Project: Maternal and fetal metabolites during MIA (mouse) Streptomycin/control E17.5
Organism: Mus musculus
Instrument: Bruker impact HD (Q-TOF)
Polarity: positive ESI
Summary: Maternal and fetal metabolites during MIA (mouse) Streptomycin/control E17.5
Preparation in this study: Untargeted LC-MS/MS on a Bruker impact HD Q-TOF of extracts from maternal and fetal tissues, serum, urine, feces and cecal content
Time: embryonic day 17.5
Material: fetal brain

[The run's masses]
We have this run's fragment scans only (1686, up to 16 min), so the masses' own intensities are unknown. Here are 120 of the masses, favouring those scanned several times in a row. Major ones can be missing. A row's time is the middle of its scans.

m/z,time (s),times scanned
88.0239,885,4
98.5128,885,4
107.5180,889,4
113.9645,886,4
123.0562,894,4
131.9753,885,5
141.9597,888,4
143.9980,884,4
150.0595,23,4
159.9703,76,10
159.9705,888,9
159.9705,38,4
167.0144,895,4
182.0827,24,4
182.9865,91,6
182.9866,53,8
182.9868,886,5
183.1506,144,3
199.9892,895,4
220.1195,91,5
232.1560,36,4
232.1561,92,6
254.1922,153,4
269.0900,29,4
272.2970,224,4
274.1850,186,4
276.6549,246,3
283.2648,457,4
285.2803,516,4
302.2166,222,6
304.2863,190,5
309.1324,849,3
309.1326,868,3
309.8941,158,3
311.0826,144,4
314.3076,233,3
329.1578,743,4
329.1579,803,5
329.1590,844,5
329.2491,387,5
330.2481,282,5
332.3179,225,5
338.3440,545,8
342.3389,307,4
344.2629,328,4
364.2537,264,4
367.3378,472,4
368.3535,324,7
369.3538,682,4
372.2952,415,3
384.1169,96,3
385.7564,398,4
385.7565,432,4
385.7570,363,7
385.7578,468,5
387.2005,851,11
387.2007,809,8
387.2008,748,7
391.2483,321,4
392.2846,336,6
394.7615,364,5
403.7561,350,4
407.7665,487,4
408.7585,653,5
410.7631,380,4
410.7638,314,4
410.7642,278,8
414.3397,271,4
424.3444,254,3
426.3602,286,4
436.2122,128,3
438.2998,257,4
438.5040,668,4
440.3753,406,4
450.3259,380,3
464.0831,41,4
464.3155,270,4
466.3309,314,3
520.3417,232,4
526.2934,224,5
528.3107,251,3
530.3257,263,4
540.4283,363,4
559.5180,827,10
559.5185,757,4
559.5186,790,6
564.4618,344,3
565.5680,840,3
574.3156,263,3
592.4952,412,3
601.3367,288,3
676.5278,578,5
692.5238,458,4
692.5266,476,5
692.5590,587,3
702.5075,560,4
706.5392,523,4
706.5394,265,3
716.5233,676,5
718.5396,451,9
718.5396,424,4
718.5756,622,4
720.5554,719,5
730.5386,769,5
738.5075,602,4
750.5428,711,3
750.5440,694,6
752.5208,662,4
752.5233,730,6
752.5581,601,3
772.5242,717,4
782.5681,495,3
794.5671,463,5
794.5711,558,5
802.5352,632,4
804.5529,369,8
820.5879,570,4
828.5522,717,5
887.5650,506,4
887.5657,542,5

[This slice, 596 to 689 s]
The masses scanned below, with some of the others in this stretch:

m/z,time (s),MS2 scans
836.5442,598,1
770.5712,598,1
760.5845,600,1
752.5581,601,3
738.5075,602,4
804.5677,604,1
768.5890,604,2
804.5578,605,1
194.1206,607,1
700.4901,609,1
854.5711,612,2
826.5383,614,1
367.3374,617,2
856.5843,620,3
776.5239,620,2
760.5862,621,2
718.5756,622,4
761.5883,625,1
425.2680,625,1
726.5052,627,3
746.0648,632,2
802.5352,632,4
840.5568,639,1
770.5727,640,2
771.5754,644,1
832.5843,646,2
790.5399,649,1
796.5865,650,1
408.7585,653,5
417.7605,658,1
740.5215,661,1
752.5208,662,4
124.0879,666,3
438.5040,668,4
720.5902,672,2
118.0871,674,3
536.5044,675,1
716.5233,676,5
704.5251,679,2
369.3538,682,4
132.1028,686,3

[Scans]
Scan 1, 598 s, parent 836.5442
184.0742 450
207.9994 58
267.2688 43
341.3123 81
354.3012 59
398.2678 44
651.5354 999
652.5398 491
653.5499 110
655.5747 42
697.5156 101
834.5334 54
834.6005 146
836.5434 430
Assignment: Lipid: PS 40:6 (C46H78NO10P, [M+H]+). Only the total of carbons and double bonds is known.
Fragment ions: 836.5434 = precursor; 655.5747 = C43H75O4+; 398.2678 = C18H41NO6P+; 354.3012 = C21H40NO3+; 267.2688 = C18H35O+

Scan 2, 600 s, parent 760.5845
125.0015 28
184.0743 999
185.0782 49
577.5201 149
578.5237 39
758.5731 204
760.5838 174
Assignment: Fragments are those of a phosphatidylcholine. Mass fits PC 34:1, C42H82NO8P, as [M+H]+. Only the total of carbons and double bonds is known.
Fragment ions: 760.5838 = precursor; 184.0743 = C5H15NO4P+

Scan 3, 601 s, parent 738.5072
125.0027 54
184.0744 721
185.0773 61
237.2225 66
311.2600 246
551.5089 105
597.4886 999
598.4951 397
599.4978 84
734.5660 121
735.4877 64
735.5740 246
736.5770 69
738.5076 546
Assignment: The ion is C41H73NO8P+. (p = 1.00). Class: Glycerophospholipids.
Fragment ions: 738.5076 = precursor; 598.4951 = C35H69NO4P+; 551.5089 = C35H67O4+; 311.2600 = C19H35O3+; 237.2225 = C16H29O+; 184.0744 = C5H15NO4P+

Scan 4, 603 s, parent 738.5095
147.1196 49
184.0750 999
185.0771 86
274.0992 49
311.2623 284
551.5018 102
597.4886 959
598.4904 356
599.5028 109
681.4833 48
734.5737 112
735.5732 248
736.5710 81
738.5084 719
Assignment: The ion is C41H73NO8P+. (p = 1.00). Class: Glycerophospholipids.
Fragment ions: 738.5084 = precursor; 311.2623 = C19H35O3+; 184.0750 = C5H15NO4P+

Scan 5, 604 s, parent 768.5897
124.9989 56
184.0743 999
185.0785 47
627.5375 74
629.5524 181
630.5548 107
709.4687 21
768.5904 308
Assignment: ether phosphatidylcholine; PC O-36:4; C44H82NO7P; [M+H]+. Only the total of carbons and double bonds is known.
Fragment ions: 768.5904 = precursor; 627.5375 = C41H71O4+; 184.0743 = C5H15NO4P+

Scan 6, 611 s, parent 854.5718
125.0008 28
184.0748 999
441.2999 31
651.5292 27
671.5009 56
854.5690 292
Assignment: PC 42:10, C50H80NO8P, [M+H]+; phosphatidylcholine by its class-specific fragments. Only the total of carbons and double bonds is known.
Fragment ions: 854.5690 = precursor; 184.0748 = C5H15NO4P+

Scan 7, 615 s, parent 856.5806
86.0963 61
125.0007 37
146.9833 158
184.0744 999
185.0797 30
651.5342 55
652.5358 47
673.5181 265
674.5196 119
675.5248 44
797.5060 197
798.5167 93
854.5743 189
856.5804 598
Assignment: The ion is C48H84NNaO8P+. (p = 0.93). Class: Glycerophospholipids. This scan alone may not settle the call.
Fragment ions: 856.5804 = precursor; 798.5167 = C44H74NNaO8P+ loss of C4H10; 146.9833 = C2H5NaO4P+; 86.0963 = C5H12N+

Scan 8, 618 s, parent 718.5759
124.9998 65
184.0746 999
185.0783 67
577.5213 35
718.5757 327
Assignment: Level 3: PC O-32:1 | C40H80NO7P | [M+H]+. Only the total of carbons and double bonds is known.
Fragment ions: 718.5757 = precursor; 184.0746 = C5H15NO4P+; 124.9998 = C2H6O4P+

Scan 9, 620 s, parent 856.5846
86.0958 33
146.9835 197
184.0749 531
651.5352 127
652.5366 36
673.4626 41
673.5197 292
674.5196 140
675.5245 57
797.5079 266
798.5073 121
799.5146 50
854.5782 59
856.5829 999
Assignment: The ion is C48H84NNaO8P+. (p = 0.97).
Fragment ions: 798.5073 = C44H74NNaO8P+ loss of C4H10; 797.5079 = C45H75NaO8P+ loss of C3H9N; 146.9835 = C2H5NaO4P+; 86.0958 = C5H12N+

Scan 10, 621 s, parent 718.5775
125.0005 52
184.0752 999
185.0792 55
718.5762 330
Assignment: Lipid: PC O-32:1 (C40H80NO7P, [M+H]+). Only the total of carbons and double bonds is known.
Fragment ions: 718.5762 = precursor; 184.0752 = C5H15NO4P+; 125.0005 = C2H6O4P+

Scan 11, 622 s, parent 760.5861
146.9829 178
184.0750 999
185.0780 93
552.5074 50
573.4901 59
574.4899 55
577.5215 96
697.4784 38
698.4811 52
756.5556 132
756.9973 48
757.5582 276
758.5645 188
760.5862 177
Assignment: Probably PC 34:1, C42H82NO8P, as [M+H]+. This scan alone may not settle the call. (p = 0.80).
Fragment ions: 760.5862 = precursor; 577.5215 = C37H69O4+; 184.0750 = C5H15NO4P+

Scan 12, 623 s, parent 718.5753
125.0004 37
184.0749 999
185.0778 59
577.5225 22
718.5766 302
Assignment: ether phosphatidylcholine; PC O-32:1; C40H80NO7P; [M+H]+.
Fragment ions: 718.5766 = precursor; 184.0749 = C5H15NO4P+

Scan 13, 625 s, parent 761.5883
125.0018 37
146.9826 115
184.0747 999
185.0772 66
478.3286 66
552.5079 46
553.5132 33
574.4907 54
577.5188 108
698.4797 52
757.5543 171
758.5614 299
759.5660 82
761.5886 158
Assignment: Probably PC 34:1, C42H82NO8P, as [M+H]+. What was isolated is the M+1 isotope of that ion. (p = 0.72)

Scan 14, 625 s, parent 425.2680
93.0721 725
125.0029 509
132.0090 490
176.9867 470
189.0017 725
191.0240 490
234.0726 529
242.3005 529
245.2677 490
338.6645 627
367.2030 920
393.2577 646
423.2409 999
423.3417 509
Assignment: No formula scored well. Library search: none.

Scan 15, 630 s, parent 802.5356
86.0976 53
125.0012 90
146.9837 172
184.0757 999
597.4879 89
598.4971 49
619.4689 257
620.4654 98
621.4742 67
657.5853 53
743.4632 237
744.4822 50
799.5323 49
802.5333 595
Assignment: The ion is C44H78NNaO8P+. (p = 0.94). Class: Glycerophospholipids.
Fragment ions: 802.5333 = precursor; 743.4632 = C41H69NaO8P+ loss of C3H9N; 146.9837 = C2H5NaO4P+; 86.0976 = C5H12N+

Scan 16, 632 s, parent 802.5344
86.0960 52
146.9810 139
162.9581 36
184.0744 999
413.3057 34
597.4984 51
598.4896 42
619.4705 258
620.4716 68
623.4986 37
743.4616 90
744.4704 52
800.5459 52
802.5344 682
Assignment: The ion is C44H78NNaO8P+. (p = 0.94).
Fragment ions: 802.5344 = precursor; 743.4616 = C41H69NaO8P+ loss of C3H9N; 86.0960 = C5H12N+

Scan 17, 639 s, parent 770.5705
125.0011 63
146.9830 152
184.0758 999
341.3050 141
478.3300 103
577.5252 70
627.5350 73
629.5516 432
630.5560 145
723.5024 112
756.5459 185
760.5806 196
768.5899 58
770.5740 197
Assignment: The ion is C43H81NO8P+. (p = 0.98).
Fragment ions: 770.5740 = precursor; 629.5516 = C41H73O4+; 577.5252 = C37H69O4+; 478.3300 = C24H49NO6P+; 341.3050 = C21H41O3+; 125.0011 = C2H6O4P+

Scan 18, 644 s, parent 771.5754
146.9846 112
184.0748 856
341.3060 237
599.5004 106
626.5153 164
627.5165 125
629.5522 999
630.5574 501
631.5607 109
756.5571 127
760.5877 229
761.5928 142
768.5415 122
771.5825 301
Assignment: Ion formula probably C43H81NO8P+. What was isolated is the M+1 isotope of that ion. (p = 0.86)

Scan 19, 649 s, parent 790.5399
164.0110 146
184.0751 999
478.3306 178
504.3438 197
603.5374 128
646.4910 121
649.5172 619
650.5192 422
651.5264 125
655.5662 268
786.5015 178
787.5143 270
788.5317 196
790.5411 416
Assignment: Ion formula probably C45H77NO8P+. (p = 0.77). Class: Glycerophospholipids.
Fragment ions: 790.5411 = precursor; 603.5374 = C39H71O4+; 184.0751 = C5H15NO4P+; 164.0110 = C4H7NO4P+

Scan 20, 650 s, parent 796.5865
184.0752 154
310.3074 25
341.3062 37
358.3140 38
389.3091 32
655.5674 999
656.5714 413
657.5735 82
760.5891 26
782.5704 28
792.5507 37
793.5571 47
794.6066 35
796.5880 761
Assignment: The ion is C45H83NO8P+. (p = 1.00).
Fragment ions: 796.5880 = precursor; 655.5674 = C43H75O4+; 184.0752 = C5H15NO4P+

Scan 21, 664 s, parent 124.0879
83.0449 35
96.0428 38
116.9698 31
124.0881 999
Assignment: Ion formula probably C6H10N3+. This scan alone may not settle the call.

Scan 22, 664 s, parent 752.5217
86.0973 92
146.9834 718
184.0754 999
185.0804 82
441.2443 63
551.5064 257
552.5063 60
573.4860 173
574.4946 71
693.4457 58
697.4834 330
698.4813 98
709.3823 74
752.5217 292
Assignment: Ion formula probably C40H76NNaO8P+. Another ion of the same compound would help confirm this. (p = 0.52).
Fragment ions: 752.5217 = precursor; 693.4457 = C37H67NaO8P+ loss of C3H9N; 146.9834 = C2H5NaO4P+; 86.0973 = C5H12N+

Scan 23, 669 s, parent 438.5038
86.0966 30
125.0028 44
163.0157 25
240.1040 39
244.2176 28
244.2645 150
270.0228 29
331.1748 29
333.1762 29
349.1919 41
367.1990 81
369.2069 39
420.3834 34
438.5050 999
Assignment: Fragments with one fitting formula: 86.0966 C5H12N+. Commonly read as 86.0966 (leucine or isoleucine immonium), though other structures fit. No formula scored well. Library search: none.

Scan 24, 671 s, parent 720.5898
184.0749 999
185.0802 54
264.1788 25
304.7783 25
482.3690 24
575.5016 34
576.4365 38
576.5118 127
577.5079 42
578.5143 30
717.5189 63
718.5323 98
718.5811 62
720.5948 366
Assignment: [M+H]+ of PC O-32:0, C40H82NO7P (rule-based lipid annotation). Sum composition; the individual chains are not resolved.
Fragment ions: 720.5948 = precursor; 576.5118 = C33H71NO4P+; 184.0749 = C5H15NO4P+

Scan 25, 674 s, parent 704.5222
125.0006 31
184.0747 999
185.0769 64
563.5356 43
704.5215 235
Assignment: Fragments are those of a phosphatidylcholine. Mass fits PC 30:1, C38H74NO8P, as [M+H]+. Only the total of carbons and double bonds is known.
Fragment ions: 704.5215 = precursor; 184.0747 = C5H15NO4P+

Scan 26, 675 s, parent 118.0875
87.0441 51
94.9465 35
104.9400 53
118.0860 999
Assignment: Ion formula probably C5H12NO2+. This scan alone may not settle the call.

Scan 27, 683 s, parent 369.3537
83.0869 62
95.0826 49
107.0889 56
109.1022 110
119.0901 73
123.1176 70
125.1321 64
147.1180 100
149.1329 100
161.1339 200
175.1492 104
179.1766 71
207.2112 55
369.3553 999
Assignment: Ion formula probably C27H45+. (p = 0.84). Class: Steroids and steroid derivatives.
Fragment ions: 369.3553 = precursor; 207.2112 = C15H27+; 175.1492 = C13H19+; 161.1339 = C12H17+; 149.1329 = C11H17+; 147.1180 = C11H15+; 125.1321 = C9H17+; 123.1176 = C9H15+; 109.1022 = C8H13+; 83.0869 = C6H11+
Possible structures for C27H46O [M+H-H2O]+ (probability): Cholesterol, CC(C)CCCC(C)C1CCC2C3CC=C4CC(O)CCC4(C)C3CCC12C (0.10); something else (0.90)

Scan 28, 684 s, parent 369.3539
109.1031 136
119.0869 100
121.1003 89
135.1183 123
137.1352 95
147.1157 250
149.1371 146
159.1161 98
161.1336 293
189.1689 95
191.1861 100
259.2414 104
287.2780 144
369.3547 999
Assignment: Ion formula probably C27H45+.

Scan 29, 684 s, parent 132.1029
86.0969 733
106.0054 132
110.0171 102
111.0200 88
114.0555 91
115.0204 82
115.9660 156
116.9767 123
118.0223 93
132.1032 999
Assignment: Likely formula C6H13NO2 ([M+H]+, ion C6H14NO2+).

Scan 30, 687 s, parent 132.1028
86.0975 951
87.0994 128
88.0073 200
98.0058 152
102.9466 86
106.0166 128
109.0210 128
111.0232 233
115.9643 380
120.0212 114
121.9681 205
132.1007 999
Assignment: Precursor loses CH2O2 to 86.0975. Fragments with one fitting formula: 86.0975 C5H12N+. Commonly read as 86.0975 (leucine or isoleucine immonium), though other structures fit. No formula scored well. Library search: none.

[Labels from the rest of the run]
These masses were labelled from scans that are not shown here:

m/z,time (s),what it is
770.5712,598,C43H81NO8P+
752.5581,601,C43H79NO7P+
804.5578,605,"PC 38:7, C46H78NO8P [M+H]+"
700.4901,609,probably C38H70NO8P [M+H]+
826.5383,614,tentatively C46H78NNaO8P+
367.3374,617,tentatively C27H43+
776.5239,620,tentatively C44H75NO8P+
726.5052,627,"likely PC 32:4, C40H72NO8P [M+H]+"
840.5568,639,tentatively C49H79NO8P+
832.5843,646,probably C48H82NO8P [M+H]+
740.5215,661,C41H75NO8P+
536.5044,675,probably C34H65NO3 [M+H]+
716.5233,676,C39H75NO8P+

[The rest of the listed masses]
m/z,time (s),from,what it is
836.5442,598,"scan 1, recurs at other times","PS 40:6, C46H78NO10P [M+H]+ (perhaps background, or a peak's tail)"
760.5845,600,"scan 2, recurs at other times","PC 34:1, C42H82NO8P [M+H]+ (perhaps background, or a peak's tail)"
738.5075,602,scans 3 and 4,C41H73NO8P+
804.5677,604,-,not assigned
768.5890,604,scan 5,"PC O-36:4, C44H82NO7P [M+H]+"
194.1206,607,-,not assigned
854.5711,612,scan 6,"PC 42:10, C50H80NO8P [M+H]+"
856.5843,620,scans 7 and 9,probably C48H84NNaO8P+
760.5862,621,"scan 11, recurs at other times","likely PC 34:1, C42H82NO8P [M+H]+ (perhaps background, or a peak's tail)"
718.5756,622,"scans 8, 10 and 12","PC O-32:1, C40H80NO7P [M+H]+"
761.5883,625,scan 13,perhaps an isotope peak of C42H83NO8P+
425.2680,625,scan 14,not assigned
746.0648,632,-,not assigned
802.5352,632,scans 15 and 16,C44H78NNaO8P+
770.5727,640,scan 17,C43H81NO8P+
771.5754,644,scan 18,perhaps an isotope peak of C43H81NO8P+
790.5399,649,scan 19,tentatively C45H77NO8P+
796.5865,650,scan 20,C45H83NO8P+
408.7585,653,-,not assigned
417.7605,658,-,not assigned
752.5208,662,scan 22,tentatively C40H76NNaO8P+
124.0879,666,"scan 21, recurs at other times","tentatively C6H10N3+ (perhaps background, or a peak's tail)"
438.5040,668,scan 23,not assigned
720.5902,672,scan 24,"PC O-32:0, C40H82NO7P [M+H]+"
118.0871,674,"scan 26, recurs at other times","tentatively C5H12NO2+ (perhaps background, or a peak's tail)"
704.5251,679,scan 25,"PC 30:1, C38H74NO8P [M+H]+"
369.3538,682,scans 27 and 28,tentatively C27H45+
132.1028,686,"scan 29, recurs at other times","probably C6H13NO2 [M+H]+ (perhaps background, or a peak's tail)"